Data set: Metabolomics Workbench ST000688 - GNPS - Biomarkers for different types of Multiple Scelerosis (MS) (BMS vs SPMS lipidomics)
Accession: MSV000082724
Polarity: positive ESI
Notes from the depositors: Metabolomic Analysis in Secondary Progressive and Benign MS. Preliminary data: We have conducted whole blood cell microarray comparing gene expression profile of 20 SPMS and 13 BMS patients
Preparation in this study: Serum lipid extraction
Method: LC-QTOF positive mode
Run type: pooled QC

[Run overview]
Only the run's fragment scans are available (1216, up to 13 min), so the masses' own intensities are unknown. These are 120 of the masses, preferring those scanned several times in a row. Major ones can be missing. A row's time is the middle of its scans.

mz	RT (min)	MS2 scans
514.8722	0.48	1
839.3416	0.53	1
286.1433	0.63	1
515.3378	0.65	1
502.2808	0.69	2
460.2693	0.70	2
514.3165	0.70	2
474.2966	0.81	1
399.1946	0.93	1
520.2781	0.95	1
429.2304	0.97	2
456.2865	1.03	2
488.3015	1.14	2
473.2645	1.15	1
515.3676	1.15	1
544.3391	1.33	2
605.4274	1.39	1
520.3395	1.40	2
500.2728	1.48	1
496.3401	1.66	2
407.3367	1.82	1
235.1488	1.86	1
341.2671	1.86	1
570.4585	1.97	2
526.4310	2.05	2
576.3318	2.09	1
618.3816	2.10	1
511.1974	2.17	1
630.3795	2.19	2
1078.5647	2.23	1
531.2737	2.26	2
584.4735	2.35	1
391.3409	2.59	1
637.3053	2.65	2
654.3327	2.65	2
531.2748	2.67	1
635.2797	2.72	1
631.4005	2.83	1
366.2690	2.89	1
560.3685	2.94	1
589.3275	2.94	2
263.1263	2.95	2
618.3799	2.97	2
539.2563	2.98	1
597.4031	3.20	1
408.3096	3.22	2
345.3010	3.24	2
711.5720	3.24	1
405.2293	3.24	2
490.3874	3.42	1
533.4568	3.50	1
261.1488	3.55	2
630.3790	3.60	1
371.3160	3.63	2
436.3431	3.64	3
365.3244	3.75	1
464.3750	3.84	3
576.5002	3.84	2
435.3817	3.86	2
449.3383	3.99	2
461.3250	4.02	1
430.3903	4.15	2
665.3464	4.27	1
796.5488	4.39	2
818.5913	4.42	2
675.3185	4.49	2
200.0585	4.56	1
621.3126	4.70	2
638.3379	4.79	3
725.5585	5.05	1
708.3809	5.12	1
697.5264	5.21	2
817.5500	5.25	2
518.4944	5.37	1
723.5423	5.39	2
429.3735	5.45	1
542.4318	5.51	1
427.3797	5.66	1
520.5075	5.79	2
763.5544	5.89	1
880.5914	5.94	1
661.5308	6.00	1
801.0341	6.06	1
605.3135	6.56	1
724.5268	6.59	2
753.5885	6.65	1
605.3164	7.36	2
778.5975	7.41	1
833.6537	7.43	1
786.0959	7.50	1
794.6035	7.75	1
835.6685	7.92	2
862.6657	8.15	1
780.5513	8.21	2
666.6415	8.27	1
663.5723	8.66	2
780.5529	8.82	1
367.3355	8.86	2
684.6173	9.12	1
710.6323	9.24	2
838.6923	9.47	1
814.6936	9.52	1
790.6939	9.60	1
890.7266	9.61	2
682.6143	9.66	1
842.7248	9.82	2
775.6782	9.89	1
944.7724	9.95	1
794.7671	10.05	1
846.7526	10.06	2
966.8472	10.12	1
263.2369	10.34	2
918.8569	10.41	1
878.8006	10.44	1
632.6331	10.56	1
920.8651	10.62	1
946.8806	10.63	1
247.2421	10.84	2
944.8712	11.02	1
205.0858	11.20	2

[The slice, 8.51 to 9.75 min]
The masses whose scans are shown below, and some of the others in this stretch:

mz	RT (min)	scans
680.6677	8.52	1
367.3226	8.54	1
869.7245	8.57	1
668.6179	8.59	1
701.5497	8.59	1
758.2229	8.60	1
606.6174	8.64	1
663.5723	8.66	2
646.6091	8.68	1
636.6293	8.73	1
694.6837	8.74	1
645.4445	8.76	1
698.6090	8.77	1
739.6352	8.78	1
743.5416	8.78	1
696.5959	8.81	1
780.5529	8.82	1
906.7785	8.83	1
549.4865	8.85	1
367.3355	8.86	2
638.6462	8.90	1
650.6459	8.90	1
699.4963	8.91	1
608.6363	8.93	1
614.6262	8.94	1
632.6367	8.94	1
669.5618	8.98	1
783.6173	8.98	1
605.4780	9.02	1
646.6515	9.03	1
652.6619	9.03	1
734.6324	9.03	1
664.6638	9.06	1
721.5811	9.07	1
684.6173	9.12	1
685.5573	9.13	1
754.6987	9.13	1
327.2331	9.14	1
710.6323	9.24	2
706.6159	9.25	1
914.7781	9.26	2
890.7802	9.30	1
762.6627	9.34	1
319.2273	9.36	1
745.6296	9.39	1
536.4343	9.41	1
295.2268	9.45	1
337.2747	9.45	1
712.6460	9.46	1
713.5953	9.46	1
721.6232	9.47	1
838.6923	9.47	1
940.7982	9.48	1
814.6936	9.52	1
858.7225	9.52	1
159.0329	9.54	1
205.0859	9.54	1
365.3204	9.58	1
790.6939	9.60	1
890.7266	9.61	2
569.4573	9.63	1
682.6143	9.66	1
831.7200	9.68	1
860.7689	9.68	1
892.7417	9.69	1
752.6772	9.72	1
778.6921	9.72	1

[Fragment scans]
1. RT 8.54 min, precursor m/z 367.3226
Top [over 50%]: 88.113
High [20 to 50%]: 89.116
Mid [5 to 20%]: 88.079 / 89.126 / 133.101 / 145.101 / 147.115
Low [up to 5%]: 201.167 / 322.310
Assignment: Small ions: 145.101 C11H13+, 133.101 C10H13+, 88.113 C5H14N+.

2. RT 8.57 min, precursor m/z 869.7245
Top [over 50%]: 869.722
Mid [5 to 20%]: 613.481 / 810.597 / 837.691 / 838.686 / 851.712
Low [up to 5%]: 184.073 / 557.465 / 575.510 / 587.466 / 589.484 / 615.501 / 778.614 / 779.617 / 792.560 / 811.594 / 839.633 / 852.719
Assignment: Neutral losses: H2O to 851.712, CH4O to 837.691.

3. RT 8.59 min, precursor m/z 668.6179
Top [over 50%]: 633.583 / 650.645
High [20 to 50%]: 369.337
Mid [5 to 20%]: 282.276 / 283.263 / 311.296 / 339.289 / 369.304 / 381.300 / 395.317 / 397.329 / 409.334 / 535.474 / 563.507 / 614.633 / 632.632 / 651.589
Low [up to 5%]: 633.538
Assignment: Lipid: DG 18:1_20:0 (C41H78O5, [M+NH4]+).
Peaks:
- m/z 283.263 C18H35O2+
- m/z 311.296 C20H39O2+
- m/z 339.289 C21H39O3+
- m/z 369.337 C23H45O3+
- m/z 397.329 C24H45O4+
- m/z 633.583 C41H77O4+
- m/z 651.589 C41H79O5+

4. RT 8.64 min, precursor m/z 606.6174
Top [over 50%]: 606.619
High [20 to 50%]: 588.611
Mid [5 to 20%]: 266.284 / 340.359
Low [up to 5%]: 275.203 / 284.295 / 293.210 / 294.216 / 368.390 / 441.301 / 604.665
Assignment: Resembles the [M+H]+ spectrum of Cer 40:0;O2 (m/z 624.6289); the precursor differs by -H2O. That gives C40H80NO2+. The scaffold is a hypothesis.
Peaks:
- m/z 266.284 C18H36N+
- m/z 284.295 C18H38NO+
- m/z 340.359 C22H46NO+
- m/z 368.390 C24H50NO+
- m/z 588.611 C40H78NO+
- m/z 606.619 precursor

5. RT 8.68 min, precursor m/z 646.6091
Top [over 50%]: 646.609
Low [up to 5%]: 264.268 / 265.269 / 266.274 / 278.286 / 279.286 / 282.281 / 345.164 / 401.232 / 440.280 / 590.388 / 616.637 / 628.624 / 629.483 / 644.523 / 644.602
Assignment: Ion formula C40H81NNaO3+; adduct and structure open. This ion alone may not settle the call.

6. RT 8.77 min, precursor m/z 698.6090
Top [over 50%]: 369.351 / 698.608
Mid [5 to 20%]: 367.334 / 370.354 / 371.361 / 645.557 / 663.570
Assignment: Likely formula C45H76O4 ([M+NH4]+, ion C45H80NO4+). (p = 0.94). Likely class: Steroids and steroid derivatives.
Peaks:
- m/z 367.334 C27H43+
- m/z 369.351 C27H45+
- m/z 645.557 C45H73O2+
- m/z 663.570 C45H75O3+
- m/z 698.608 precursor

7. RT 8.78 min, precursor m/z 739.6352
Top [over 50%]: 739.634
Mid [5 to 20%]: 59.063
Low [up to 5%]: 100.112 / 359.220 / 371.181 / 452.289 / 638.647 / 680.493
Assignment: Ion formula C47H83N2O4+; adduct and structure open. This ion alone may not settle the call.

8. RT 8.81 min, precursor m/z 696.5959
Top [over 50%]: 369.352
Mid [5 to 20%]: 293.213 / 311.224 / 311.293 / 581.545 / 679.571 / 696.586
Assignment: Likely formula C45H74O4 ([M+NH4]+, ion C45H78NO4+). (p = 0.97). Likely class: Steroids and steroid derivatives.
Peaks:
- m/z 311.293 C20H39O2+
- m/z 369.352 C27H45+
- m/z 581.545 C37H73O4+
- m/z 696.586 precursor

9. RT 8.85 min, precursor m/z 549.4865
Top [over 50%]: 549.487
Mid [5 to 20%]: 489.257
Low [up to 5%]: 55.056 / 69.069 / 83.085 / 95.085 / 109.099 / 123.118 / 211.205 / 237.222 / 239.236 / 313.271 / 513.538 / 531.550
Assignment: Small ions: 83.085 C6H11+, 69.069 C5H9+.

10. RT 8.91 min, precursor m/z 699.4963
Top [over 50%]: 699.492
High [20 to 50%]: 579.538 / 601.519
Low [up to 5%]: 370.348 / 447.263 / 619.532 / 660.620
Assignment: Probably PA 34:0, C37H73O8P, as [M+Na]+. This ion alone may not settle the call. (p = 0.70).
Peaks:
- m/z 601.519 C37H70NaO4+
- m/z 699.492 precursor

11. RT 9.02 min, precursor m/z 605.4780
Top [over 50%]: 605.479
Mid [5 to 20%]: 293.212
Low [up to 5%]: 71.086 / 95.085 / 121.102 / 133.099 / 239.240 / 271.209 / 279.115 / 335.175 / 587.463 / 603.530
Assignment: Ion formula probably C37H65O6+. This scan alone may not settle the call. (p = 0.70).
Peaks:
- m/z 71.086 C5H11+
- m/z 95.085 C7H11+
- m/z 293.212 C18H29O3+
- m/z 587.463 C37H63O5+
- m/z 605.479 precursor

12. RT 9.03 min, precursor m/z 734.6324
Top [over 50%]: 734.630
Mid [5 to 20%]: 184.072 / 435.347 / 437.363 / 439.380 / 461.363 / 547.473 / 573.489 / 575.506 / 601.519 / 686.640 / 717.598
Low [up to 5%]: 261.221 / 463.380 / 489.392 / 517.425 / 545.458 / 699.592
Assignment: Ion formula C45H84NO6+; adduct and structure open. (p = 0.98). Likely class: Glycerolipids.
Peaks:
- m/z 261.221 C18H29O+
- m/z 435.347 C27H47O4+
- m/z 437.363 C27H49O4+
- m/z 439.380 C27H51O4+
- m/z 461.363 C29H49O4+
- m/z 463.380 C29H51O4+
- m/z 489.392 C31H53O4+
- m/z 517.425 C33H57O4+
- m/z 545.458 C35H61O4+
- m/z 547.473 C35H63O4+
- m/z 573.489 C37H65O4+
- m/z 575.506 C37H67O4+
- m/z 601.519 C39H69O4+
- m/z 699.592 C45H79O5+
- m/z 717.598 C45H81O6+
- m/z 734.630 precursor

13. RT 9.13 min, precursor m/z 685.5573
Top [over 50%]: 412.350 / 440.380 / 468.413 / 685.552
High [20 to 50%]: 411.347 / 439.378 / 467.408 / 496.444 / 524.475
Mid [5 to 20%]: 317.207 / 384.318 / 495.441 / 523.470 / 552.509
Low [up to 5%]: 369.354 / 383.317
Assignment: Ion formula probably C45H74NaO3+. This ion alone may not settle the call. Some main peaks are unassigned, so the spectrum may be mixed.

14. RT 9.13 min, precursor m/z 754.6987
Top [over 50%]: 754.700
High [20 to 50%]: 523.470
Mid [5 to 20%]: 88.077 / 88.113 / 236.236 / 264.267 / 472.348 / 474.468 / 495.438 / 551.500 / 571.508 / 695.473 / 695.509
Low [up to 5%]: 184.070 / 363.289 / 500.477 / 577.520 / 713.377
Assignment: Ion formula probably C46H92NO6+. This scan alone may not settle the call. (p = 0.80).
Peaks:
- m/z 236.236 C16H30N+
- m/z 264.267 C18H34N+
- m/z 363.289 C23H39O3+
- m/z 495.438 C31H59O4+
- m/z 523.470 C33H63O4+
- m/z 551.500 C35H67O4+
- m/z 754.700 precursor

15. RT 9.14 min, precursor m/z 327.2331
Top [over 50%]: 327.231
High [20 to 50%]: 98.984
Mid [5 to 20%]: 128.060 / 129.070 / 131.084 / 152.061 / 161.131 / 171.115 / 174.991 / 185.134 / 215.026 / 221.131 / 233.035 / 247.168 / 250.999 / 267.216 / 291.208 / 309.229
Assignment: Ion formula probably C22H31O2+.

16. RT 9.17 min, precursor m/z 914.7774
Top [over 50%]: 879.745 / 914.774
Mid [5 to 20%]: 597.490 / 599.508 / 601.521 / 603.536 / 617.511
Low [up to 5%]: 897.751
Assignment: Ion formula probably C57H104NO7+.
Peaks:
- m/z 597.490 C39H65O4+
- m/z 601.521 C39H69O4+
- m/z 603.536 C39H71O4+
- m/z 617.511 C39H69O5+
- m/z 879.745 C57H99O6+
- m/z 897.751 C57H101O7+
- m/z 914.774 precursor

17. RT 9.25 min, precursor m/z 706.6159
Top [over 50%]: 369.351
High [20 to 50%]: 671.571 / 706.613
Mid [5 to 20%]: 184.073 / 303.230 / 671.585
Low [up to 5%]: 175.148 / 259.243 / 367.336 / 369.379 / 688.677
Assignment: [M+NH4]+ of CE 20:4;O, C47H76O3. (p = 0.95).
Peaks:
- m/z 175.148 C13H19+
- m/z 259.243 C19H31+
- m/z 303.230 C20H31O2+
- m/z 367.336 C27H43+
- m/z 369.351 C27H45+
- m/z 671.571 C47H75O2+
- m/z 706.613 precursor

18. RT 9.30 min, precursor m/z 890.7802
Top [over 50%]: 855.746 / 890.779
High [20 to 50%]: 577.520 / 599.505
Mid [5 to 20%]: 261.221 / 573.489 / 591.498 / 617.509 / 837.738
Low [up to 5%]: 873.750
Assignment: Likely formula C55H100O7 ([M+NH4]+, ion C55H104NO7+). (p = 0.99). Likely class: Glycerolipids.
Peaks:
- m/z 261.221 C18H29O+
- m/z 573.489 C37H65O4+
- m/z 577.520 C37H69O4+
- m/z 591.498 C37H67O5+
- m/z 617.509 C39H69O5+
- m/z 837.738 C55H97O5+
- m/z 855.746 C55H99O6+
- m/z 873.750 C55H101O7+
- m/z 890.779 precursor

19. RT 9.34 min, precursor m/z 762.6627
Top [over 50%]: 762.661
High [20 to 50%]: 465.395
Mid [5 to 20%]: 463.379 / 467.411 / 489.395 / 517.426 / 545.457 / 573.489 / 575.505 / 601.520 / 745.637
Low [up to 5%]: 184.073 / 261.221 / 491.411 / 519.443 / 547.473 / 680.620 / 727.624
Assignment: Level 3: TG 44:3 | C47H84O6 | [M+NH4]+.
Peaks:
- m/z 261.221 C18H29O+
- m/z 463.379 C29H51O4+
- m/z 465.395 C29H53O4+
- m/z 467.411 C29H55O4+
- m/z 489.395 C31H53O4+
- m/z 491.411 C31H55O4+
- m/z 517.426 C33H57O4+
- m/z 519.443 C33H59O4+
- m/z 545.457 C35H61O4+
- m/z 547.473 C35H63O4+
- m/z 573.489 C37H65O4+
- m/z 575.505 C37H67O4+
- m/z 601.520 C39H69O4+
- m/z 680.620 C42H82NO5+
- m/z 727.624 C47H83O5+
- m/z 745.637 C47H85O6+
- m/z 762.661 precursor

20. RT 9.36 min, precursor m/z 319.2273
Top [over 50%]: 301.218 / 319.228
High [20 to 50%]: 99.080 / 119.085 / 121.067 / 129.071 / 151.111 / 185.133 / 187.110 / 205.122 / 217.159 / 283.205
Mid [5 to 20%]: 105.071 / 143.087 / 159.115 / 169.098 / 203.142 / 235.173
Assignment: Ion formula C20H31O3+; adduct and structure open. (p = 1.00).
Peaks:
- m/z 99.080 C6H11O+
- m/z 105.071 C8H9+
- m/z 119.085 C9H11+
- m/z 129.071 C10H9+
- m/z 143.087 C11H11+
- m/z 151.111 C10H15O+
- m/z 185.133 C14H17+
- m/z 187.110 C13H15O+
- m/z 203.142 C14H19O+
- m/z 205.122 C13H17O2+
- m/z 217.159 C15H21O+
- m/z 283.205 C20H27O+
- m/z 301.218 C20H29O2+
- m/z 319.228 precursor

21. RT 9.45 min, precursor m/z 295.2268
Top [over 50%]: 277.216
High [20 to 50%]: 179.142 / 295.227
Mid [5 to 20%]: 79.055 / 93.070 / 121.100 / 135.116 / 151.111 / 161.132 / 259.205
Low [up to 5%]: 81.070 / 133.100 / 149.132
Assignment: Ion formula C18H31O3+; adduct and structure open. (p = 1.00).
Peaks:
- m/z 79.055 C6H7+
- m/z 81.070 C6H9+
- m/z 93.070 C7H9+
- m/z 121.100 C9H13+
- m/z 133.100 C10H13+
- m/z 135.116 C10H15+
- m/z 149.132 C11H17+
- m/z 151.111 C10H15O+
- m/z 161.132 C12H17+
- m/z 179.142 C12H19O+
- m/z 259.205 C18H27O+
- m/z 277.216 C18H29O2+
- m/z 295.227 precursor

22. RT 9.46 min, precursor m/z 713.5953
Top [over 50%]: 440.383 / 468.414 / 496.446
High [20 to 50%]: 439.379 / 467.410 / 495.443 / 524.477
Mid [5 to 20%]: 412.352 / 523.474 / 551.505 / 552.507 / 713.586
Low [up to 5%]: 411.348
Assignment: Tentative formulas, best first: C42H81O8+ 0.47.

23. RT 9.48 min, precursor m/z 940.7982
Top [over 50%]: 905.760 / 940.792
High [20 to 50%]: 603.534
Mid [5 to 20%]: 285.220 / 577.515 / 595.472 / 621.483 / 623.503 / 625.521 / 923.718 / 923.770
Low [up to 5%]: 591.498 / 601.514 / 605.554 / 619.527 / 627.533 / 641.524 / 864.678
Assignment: Ion formula probably C59H106NO7+.
Peaks:
- m/z 285.220 C20H29O+
- m/z 577.515 C37H69O4+
- m/z 591.498 C37H67O5+
- m/z 595.472 C39H63O4+
- m/z 601.514 C39H69O4+
- m/z 603.534 C39H71O4+
- m/z 619.527 C39H71O5+
- m/z 623.503 C41H67O4+
- m/z 625.521 C41H69O4+
- m/z 627.533 C41H71O4+
- m/z 905.760 C59H101O6+
- m/z 923.770 C59H103O7+
- m/z 940.792 precursor

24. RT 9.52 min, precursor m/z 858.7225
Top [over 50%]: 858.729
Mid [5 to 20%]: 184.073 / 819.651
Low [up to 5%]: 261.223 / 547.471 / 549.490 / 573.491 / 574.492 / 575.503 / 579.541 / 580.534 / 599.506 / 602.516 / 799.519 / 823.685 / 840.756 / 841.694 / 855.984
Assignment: Neutral losses: NH3 to 841.694, H2O + NH3 to 823.685.

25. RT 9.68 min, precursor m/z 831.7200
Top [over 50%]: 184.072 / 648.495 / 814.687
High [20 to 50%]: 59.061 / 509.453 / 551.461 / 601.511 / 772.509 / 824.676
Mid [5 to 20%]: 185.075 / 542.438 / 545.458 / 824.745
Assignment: Neutral losses: NH3 to 814.687. Small ions: 59.061 C2H7N2+.

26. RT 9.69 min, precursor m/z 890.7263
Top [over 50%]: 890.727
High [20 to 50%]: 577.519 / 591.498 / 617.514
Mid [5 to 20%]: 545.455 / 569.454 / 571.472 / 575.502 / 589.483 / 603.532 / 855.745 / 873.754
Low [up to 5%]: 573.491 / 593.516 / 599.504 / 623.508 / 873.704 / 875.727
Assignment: Ion formula probably C57H96NO6+.
Peaks:
- m/z 545.455 C35H61O4+
- m/z 569.454 C37H61O4+
- m/z 571.472 C37H63O4+
- m/z 575.502 C37H67O4+
- m/z 577.519 C37H69O4+
- m/z 589.483 C37H65O5+
- m/z 591.498 C37H67O5+
- m/z 593.516 C37H69O5+
- m/z 599.504 C39H67O4+
- m/z 603.532 C39H71O4+
- m/z 617.514 C39H69O5+
- m/z 623.508 C41H67O4+
- m/z 890.727 precursor

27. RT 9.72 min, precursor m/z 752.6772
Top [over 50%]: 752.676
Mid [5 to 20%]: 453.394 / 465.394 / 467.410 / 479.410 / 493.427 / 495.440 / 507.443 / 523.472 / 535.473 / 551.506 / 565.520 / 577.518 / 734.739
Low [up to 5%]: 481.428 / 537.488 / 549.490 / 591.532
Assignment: Ion formula C46H90NO6+; adduct and structure open. (p = 1.00). Likely class: Glycerolipids.
Peaks:
- m/z 453.394 C28H53O4+
- m/z 465.394 C29H53O4+
- m/z 467.410 C29H55O4+
- m/z 479.410 C30H55O4+
- m/z 481.428 C30H57O4+
- m/z 493.427 C31H57O4+
- m/z 495.440 C31H59O4+
- m/z 507.443 C32H59O4+
- m/z 523.472 C33H63O4+
- m/z 535.473 C34H63O4+
- m/z 537.488 C34H65O4+
- m/z 549.490 C35H65O4+
- m/z 551.506 C35H67O4+
- m/z 565.520 C36H69O4+
- m/z 577.518 C37H69O4+
- m/z 591.532 C38H71O4+
- m/z 752.676 precursor

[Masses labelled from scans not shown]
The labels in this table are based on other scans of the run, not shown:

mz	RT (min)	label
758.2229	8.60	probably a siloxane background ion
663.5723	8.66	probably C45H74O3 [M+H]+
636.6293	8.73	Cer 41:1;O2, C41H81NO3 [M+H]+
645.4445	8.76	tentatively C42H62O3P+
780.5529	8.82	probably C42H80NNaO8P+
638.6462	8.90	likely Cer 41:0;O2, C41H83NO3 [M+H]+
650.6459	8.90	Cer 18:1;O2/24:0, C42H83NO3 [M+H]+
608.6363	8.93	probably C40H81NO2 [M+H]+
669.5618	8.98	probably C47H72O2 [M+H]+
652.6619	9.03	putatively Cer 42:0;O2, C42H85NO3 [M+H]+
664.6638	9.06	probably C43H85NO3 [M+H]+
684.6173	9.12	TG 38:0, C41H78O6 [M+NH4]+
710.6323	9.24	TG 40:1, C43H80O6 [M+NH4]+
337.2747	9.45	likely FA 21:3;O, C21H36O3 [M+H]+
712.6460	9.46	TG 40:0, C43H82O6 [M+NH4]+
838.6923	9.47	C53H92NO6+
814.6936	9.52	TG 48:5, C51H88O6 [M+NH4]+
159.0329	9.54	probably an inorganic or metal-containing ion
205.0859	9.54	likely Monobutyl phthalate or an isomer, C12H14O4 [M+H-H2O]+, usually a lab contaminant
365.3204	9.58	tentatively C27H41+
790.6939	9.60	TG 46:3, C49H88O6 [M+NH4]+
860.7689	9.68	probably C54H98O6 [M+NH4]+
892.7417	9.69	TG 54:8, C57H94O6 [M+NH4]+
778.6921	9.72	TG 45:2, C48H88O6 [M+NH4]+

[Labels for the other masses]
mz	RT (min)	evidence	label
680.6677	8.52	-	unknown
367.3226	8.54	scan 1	unknown
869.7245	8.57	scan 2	unknown
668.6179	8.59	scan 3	DG 18:1_20:0, C41H78O5 [M+NH4]+
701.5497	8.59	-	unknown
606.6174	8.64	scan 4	C40H80NO2+
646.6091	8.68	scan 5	probably C40H81NNaO3+
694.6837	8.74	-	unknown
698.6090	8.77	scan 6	probably C45H76O4 [M+NH4]+
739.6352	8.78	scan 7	probably C47H83N2O4+
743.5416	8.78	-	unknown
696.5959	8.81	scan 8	probably C45H74O4 [M+NH4]+
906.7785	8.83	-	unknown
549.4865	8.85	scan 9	unknown
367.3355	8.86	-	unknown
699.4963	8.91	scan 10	likely PA 34:0, C37H73O8P [M+Na]+
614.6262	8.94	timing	probably [M+H-2H2O]+ of the molecule that gives 650.6459 (Cer 18:1;O2/24:0)
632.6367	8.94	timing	probably [M+H-H2O]+ of the molecule that gives 650.6459 (Cer 18:1;O2/24:0)
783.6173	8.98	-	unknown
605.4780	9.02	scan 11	tentatively C37H65O6+
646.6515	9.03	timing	probably [M+H-H2O]+ of the molecule that gives 664.6638 (C43H85NO3)
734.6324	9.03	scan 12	C45H84NO6+
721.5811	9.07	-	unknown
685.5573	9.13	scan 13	tentatively C45H74NaO3+ (the spectrum may be mixed)
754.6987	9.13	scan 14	tentatively C46H92NO6+
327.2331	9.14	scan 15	tentatively C22H31O2+
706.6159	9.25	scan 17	CE 20:4;O, C47H76O3 [M+NH4]+
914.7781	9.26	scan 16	tentatively C57H104NO7+
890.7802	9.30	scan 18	probably C55H100O7 [M+NH4]+
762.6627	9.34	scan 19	TG 44:3, C47H84O6 [M+NH4]+
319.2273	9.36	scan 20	C20H31O3+
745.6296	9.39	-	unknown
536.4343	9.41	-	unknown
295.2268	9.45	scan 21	C18H31O3+
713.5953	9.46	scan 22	unknown
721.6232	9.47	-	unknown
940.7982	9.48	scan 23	tentatively C59H106NO7+
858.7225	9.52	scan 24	unknown
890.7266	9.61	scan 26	tentatively C57H96NO6+
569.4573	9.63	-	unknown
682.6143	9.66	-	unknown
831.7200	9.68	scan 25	unknown
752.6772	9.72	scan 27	C46H90NO6+

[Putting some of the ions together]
- At 8.90 min, 3 masses probably come from one molecule, Cer 18:1;O2/24:0 (C42H83NO3): 650.6459 [M+H]+, 632.6367 [M+H-H2O]+ and 614.6262 [M+H-2H2O]+.
- At 9.06 min, 2 masses probably come from one molecule, C43H85NO3: 664.6638 [M+H]+ and 646.6515 [M+H-H2O]+.